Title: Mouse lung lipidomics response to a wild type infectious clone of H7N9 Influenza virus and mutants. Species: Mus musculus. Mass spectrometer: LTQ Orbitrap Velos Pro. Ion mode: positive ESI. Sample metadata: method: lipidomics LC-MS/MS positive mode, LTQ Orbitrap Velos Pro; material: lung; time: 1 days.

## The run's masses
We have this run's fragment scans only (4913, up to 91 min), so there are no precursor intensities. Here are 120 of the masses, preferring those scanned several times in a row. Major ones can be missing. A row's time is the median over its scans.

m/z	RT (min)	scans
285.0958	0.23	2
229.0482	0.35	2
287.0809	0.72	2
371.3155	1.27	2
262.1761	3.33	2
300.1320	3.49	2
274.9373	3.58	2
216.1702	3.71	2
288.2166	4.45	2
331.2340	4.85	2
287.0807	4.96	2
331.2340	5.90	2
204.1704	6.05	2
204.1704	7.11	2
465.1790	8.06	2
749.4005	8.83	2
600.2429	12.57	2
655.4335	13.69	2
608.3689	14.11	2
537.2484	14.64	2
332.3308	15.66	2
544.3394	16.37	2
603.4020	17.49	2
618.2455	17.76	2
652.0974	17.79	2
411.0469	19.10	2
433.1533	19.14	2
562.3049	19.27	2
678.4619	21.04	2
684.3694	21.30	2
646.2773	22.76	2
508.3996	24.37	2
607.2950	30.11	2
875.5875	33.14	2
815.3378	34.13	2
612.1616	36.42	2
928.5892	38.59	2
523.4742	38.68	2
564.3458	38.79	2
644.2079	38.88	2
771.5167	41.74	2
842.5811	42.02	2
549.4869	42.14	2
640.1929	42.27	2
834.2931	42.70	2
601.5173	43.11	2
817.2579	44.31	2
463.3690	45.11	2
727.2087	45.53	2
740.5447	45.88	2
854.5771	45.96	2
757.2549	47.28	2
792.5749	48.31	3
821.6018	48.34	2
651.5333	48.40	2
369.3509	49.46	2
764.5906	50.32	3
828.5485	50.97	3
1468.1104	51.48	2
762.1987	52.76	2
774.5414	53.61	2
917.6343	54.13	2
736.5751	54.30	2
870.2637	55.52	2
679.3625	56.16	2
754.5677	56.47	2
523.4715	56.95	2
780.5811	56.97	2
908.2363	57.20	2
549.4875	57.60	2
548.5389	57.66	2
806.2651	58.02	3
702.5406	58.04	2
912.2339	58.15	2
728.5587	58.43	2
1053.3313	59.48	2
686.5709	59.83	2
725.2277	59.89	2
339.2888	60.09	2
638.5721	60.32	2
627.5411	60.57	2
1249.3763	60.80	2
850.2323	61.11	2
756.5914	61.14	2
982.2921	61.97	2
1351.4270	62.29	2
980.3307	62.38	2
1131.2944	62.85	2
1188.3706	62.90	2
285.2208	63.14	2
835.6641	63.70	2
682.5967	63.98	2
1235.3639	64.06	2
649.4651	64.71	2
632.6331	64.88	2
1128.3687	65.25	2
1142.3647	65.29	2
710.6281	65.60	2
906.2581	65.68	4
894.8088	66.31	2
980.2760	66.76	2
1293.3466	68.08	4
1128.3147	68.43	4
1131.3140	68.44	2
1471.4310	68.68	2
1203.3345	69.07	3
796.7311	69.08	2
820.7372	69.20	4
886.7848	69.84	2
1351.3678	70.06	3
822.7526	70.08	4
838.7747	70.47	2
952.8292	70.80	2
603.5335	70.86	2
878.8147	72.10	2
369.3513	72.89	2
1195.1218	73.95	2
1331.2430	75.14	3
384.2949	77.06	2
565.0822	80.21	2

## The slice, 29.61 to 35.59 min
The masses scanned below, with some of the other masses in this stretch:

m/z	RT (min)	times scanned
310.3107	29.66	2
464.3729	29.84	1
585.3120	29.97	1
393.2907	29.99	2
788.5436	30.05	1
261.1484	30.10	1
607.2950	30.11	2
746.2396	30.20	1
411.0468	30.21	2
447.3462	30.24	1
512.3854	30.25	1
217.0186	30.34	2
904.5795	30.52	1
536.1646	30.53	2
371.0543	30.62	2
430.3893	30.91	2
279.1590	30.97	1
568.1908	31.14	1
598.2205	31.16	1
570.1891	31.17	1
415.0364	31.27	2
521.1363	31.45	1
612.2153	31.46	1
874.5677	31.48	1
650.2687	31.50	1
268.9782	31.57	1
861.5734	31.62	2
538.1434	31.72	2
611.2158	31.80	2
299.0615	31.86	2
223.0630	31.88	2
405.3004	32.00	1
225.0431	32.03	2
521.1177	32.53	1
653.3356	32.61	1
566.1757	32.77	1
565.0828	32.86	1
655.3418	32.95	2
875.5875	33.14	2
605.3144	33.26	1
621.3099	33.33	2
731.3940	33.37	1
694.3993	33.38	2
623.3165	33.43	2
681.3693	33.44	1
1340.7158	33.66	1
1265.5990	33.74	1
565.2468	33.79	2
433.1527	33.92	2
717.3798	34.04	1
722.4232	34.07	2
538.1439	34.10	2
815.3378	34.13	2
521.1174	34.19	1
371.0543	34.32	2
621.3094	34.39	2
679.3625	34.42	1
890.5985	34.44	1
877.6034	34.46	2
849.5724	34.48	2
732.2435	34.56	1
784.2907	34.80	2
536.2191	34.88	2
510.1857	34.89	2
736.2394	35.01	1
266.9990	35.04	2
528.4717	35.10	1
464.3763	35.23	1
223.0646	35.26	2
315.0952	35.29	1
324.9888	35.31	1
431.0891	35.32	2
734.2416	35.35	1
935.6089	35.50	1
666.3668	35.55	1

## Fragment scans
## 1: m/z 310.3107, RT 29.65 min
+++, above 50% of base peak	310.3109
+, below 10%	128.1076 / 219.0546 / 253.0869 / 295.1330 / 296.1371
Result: Ion formula probably C20H40NO+.

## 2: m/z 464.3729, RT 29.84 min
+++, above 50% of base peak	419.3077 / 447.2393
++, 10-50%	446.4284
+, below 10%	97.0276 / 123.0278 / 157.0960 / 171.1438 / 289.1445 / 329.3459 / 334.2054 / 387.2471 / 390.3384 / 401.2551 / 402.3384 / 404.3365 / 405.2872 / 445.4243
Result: Ion formula probably C28H50NO4+. Much of the strong signal is not assigned to this ion.

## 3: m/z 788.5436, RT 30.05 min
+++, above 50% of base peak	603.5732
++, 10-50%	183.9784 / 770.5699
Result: Ion formula probably C42H79NO10P+. (p = 0.68).
Assigned peaks:
603.5732 = C40H75O3+

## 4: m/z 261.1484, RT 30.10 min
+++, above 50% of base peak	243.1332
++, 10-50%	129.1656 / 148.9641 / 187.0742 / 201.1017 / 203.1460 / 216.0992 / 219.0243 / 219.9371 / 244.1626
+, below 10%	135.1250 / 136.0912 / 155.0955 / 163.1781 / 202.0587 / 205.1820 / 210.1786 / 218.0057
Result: Ion formula probably C16H21O3+. This ion alone may not settle the call. Much of the strong signal is not assigned to this ion.

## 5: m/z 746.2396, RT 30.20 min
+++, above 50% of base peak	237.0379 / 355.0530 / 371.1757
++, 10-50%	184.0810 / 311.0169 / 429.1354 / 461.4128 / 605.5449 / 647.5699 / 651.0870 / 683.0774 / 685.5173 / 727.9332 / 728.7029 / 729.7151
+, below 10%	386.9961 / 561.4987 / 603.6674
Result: Candidate ion formulas, none certain: C34H40N3O16+, score 0.12. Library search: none.

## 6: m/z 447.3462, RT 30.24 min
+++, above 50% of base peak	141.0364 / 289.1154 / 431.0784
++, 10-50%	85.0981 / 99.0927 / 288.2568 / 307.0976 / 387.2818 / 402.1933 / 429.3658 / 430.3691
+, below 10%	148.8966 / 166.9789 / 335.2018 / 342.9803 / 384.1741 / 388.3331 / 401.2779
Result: Ion formula probably C28H47O4+. A better scan would help confirm this. Much of the strong signal is not assigned to this ion.

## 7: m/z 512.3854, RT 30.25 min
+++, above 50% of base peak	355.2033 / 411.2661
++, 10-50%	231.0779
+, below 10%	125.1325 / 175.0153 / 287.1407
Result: Candidate ion formulas, none certain: C29H55NO4P+, score 0.46. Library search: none.

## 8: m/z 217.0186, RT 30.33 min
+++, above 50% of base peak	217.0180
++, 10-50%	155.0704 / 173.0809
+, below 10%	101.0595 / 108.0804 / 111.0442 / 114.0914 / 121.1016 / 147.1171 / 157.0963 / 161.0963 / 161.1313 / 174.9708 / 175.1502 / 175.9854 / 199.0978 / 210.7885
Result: Fragments with one fitting formula: 111.0442 C6H7O2+. No formula scored well. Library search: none.

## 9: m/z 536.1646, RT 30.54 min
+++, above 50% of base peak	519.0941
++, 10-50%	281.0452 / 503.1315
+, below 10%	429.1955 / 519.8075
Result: Reads as siloxane background ion. A better scan would help confirm this. (p = 0.93)

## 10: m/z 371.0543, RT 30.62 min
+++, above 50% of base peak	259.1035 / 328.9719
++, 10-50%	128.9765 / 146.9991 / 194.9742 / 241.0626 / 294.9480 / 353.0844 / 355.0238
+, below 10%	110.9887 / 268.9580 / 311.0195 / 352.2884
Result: Reads as metal adduct ion. A better scan would help confirm this. (p = 0.76)

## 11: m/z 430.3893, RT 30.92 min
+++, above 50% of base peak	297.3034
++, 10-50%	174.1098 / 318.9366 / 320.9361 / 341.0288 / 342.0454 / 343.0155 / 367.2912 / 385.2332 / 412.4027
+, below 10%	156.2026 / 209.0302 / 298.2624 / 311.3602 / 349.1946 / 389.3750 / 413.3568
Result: Ion formula probably C25H52NO4+. Much of the strong signal is not assigned to this ion.

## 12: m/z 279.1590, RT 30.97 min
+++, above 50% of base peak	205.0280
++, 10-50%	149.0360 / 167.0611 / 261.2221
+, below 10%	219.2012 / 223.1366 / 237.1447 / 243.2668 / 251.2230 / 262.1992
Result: Ion formula C16H23O4+; adduct and structure open. A better scan would help confirm this. Much of the strong signal is not assigned to this ion.

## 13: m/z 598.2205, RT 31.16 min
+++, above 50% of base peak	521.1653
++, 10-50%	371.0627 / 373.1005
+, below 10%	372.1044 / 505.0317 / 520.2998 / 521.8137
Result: Candidate ion formulas, none certain: C30H36N3O8S+, score 0.14. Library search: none.

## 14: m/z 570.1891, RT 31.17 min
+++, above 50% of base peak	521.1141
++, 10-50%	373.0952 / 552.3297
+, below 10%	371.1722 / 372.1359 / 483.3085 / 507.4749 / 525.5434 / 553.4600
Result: Ion formula probably C28H32N3O8S+. Much of the strong signal is not assigned to this ion.

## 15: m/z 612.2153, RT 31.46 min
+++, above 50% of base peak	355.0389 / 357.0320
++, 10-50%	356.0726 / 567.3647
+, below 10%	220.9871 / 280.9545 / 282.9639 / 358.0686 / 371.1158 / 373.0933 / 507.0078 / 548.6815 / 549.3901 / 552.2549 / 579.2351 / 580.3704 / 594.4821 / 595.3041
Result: Reads as siloxane background ion. A better scan would help confirm this. (p = 0.93)

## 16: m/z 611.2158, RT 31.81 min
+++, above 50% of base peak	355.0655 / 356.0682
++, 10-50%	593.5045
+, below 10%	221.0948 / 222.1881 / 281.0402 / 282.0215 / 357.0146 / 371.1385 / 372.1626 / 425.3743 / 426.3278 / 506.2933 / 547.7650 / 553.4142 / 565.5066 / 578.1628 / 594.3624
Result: Reads as siloxane background ion. A better scan would help confirm this. (p = 0.93)

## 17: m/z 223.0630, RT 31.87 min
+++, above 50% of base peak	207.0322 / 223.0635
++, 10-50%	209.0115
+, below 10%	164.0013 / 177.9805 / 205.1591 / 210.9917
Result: Reads as siloxane background ion. (p = 0.95)

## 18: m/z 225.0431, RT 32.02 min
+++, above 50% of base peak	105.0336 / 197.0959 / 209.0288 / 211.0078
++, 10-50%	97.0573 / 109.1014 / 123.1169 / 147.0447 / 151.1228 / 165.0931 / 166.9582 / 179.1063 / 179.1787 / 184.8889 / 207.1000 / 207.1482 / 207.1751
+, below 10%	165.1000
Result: No formula scored well. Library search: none.

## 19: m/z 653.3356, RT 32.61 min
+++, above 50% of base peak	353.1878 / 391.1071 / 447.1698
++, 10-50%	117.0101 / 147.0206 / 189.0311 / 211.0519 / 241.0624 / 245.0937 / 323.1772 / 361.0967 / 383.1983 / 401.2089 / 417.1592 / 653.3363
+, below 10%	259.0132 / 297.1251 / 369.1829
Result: Ion formula probably C34H55O8P2+. (p = 0.57).
Assigned peaks:
147.0206 = C5H8O3P+
189.0311 = C7H10O4P+
211.0519 = C10H12O3P+
241.0624 = C11H14O4P+
245.0937 = C11H18O4P+
259.0132 = C6H13O7P2+
297.1251 = C15H22O4P+
323.1772 = C18H28O3P+
353.1878 = C19H30O4P+
361.0967 = C15H23O6P2+
369.1829 = C19H30O5P+
383.1983 = C20H32O5P+
391.1071 = C16H25O7P2+
417.1592 = C19H31O6P2+
447.1698 = C20H33O7P2+
653.3363 = precursor

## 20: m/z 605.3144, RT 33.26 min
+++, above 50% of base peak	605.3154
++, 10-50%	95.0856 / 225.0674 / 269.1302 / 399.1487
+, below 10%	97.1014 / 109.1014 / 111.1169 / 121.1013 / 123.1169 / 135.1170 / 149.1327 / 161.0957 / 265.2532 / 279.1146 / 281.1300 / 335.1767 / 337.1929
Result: [M+H]+ of C33H50O6P2; best candidate, uncertain: Bis (2,4-di-tert-butylphenyl) pentaerythritol diphosphite, CC(C)(C)c1ccc(OP2OCC3(CO2)COP(Oc2ccc(C(C)(C)C)cc2C(C)(C)C)OC3)c(C(C)(C)C)c1. (p = 0.52). Likely class: Benzene and substituted derivatives.
Assigned peaks:
95.0856 = C7H11+
97.1014 = C7H13+
109.1014 = C8H13+
111.1169 = C8H15+
121.1013 = C9H13+
123.1169 = C9H15+
135.1170 = C10H15+
149.1327 = C11H17+
161.0957 = C11H13O+
225.0674 = C11H14O3P+
265.2532 = C18H33O+
269.1302 = C14H22O3P+
279.1146 = C15H20O3P+
281.1300 = C15H22O3P+
335.1767 = C19H28O3P+
337.1929 = C19H30O3P+
399.1487 = C19H29O5P2+
605.3154 = precursor
Chance of each structure for C33H50O6P2 [M+H]+:
Bis (2,4-di-tert-butylphenyl) pentaerythritol diphosphite, CC(C)(C)c1ccc(OP2OCC3(CO2)COP(Oc2ccc(C(C)(C)C)cc2C(C)(C)C)OC3)c(C(C)(C)C)c1 (52%)
CC(C)Cc1ccc(OP2OCC3(CO2)COP(Oc2ccc(C(C)(C)C)cc2C(C)(C)C)OC3)c(C(C)(C)C)c1 (4%)
other (44%)

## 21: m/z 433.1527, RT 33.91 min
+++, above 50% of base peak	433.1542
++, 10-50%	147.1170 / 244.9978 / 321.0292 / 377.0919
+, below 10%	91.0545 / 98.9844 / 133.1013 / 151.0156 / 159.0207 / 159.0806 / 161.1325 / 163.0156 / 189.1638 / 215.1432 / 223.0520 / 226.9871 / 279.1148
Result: Mass differences fit C4H8 to 377.0919. Fragments with one fitting formula: 161.1325 C12H17+, 147.1170 C11H15+. Candidate ion formulas, none certain: C19H31O7P2+, score 0.22. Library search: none.

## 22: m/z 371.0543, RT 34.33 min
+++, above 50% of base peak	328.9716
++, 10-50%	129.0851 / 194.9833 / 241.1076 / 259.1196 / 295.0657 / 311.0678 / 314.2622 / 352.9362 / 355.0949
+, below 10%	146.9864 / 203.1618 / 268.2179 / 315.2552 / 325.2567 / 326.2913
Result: Reads as metal adduct ion. A better scan would help confirm this. (p = 0.76)

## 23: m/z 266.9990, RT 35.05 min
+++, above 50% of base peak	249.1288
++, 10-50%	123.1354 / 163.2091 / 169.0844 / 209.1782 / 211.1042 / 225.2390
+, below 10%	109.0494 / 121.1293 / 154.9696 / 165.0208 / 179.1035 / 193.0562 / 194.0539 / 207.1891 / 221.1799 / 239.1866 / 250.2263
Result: Reads as inorganic or metal-containing ion. A better scan would help confirm this. (p = 0.78)

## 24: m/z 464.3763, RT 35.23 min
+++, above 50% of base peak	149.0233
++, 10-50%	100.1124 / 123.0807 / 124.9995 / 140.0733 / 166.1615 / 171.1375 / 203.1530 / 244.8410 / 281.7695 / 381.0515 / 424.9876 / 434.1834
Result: Fragments with one fitting formula: 123.0807 C8H11O+, 100.1124 C6H14N+. Candidate ion formulas, none certain: C25H54NO4S+, score 0.15. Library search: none.

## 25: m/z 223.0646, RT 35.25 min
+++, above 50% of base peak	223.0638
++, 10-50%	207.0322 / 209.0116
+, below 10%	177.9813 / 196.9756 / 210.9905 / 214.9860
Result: Reads as siloxane background ion. (p = 0.95)

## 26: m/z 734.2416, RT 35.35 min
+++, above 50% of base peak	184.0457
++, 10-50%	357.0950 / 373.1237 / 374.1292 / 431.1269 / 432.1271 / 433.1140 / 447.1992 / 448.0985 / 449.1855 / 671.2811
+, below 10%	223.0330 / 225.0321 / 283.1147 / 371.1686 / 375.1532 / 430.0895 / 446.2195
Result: Candidate ion formulas, none certain: C31H45NO17P+, score 0.15. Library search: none.

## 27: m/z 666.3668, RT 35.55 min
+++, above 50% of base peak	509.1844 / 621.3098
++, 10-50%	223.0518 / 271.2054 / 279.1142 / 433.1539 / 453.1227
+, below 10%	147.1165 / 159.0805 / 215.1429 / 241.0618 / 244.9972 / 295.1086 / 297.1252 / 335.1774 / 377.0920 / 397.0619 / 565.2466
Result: Mass differences fit C2H7N to 621.3098. Fragments with one fitting formula: 147.1165 C11H15+. Candidate ion formulas, none certain: C35H58NO7P2+, score 0.26. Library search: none.

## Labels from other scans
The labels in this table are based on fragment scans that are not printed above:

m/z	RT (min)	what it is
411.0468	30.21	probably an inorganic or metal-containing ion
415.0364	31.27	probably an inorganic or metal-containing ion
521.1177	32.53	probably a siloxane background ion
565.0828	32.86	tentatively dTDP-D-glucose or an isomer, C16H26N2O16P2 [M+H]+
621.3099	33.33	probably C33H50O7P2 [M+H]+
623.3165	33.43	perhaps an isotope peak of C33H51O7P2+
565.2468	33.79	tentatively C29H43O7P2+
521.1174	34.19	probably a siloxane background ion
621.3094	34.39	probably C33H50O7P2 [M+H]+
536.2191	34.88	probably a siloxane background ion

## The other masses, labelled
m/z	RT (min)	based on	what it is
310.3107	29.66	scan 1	tentatively C20H40NO+
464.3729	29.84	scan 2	tentatively C28H50NO4+ (the spectrum may be mixed)
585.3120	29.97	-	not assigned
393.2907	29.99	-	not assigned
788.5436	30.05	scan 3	tentatively C42H79NO10P+
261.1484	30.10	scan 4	tentatively C16H21O3+ (the spectrum may be mixed)
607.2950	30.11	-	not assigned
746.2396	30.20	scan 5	not assigned
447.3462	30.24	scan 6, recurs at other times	tentatively C28H47O4+ (the spectrum may be mixed) (perhaps background, or a peak's tail)
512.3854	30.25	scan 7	not assigned
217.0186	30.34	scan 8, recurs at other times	not assigned (perhaps background, or a peak's tail)
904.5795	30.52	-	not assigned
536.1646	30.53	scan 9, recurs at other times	probably a siloxane background ion (perhaps background, or a peak's tail)
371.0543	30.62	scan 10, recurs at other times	probably a metal adduct ion (perhaps background, or a peak's tail)
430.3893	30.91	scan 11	tentatively C25H52NO4+ (the spectrum may be mixed)
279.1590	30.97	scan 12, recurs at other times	probably C16H23O4+ (the spectrum may be mixed) (perhaps background, or a peak's tail)
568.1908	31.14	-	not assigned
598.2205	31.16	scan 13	not assigned
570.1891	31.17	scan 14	tentatively C28H32N3O8S+ (the spectrum may be mixed)
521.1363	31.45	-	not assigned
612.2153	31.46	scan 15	probably a siloxane background ion
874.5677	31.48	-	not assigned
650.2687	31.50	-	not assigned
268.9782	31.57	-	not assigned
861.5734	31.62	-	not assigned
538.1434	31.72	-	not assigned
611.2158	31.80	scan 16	probably a siloxane background ion
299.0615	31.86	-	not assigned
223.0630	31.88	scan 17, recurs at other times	probably a siloxane background ion (perhaps background, or a peak's tail)
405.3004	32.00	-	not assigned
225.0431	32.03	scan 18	not assigned
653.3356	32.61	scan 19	tentatively C34H55O8P2+
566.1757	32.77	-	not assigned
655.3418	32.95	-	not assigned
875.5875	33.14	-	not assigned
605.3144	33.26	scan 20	tentatively Bis (2,4-di-tert-butylphenyl) pentaerythritol diphosphite, C33H50O6P2 [M+H]+, usually a lab contaminant
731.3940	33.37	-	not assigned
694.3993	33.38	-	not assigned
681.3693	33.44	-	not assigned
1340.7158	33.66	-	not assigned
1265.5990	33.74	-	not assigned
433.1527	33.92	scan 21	not assigned
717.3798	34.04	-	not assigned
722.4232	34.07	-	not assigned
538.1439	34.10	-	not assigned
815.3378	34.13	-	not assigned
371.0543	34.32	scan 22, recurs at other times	probably a metal adduct ion (perhaps background, or a peak's tail)
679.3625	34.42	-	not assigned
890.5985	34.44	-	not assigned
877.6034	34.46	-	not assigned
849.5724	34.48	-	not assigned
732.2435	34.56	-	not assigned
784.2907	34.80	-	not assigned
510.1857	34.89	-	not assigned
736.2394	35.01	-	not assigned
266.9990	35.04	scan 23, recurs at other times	probably an inorganic or metal-containing ion (perhaps background, or a peak's tail)
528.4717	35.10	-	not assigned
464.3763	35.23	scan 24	not assigned
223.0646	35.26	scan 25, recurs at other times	probably a siloxane background ion (perhaps background, or a peak's tail)
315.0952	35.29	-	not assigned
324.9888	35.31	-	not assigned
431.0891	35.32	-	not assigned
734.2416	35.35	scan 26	not assigned
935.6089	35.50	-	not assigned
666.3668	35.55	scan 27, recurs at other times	not assigned (perhaps background, or a peak's tail)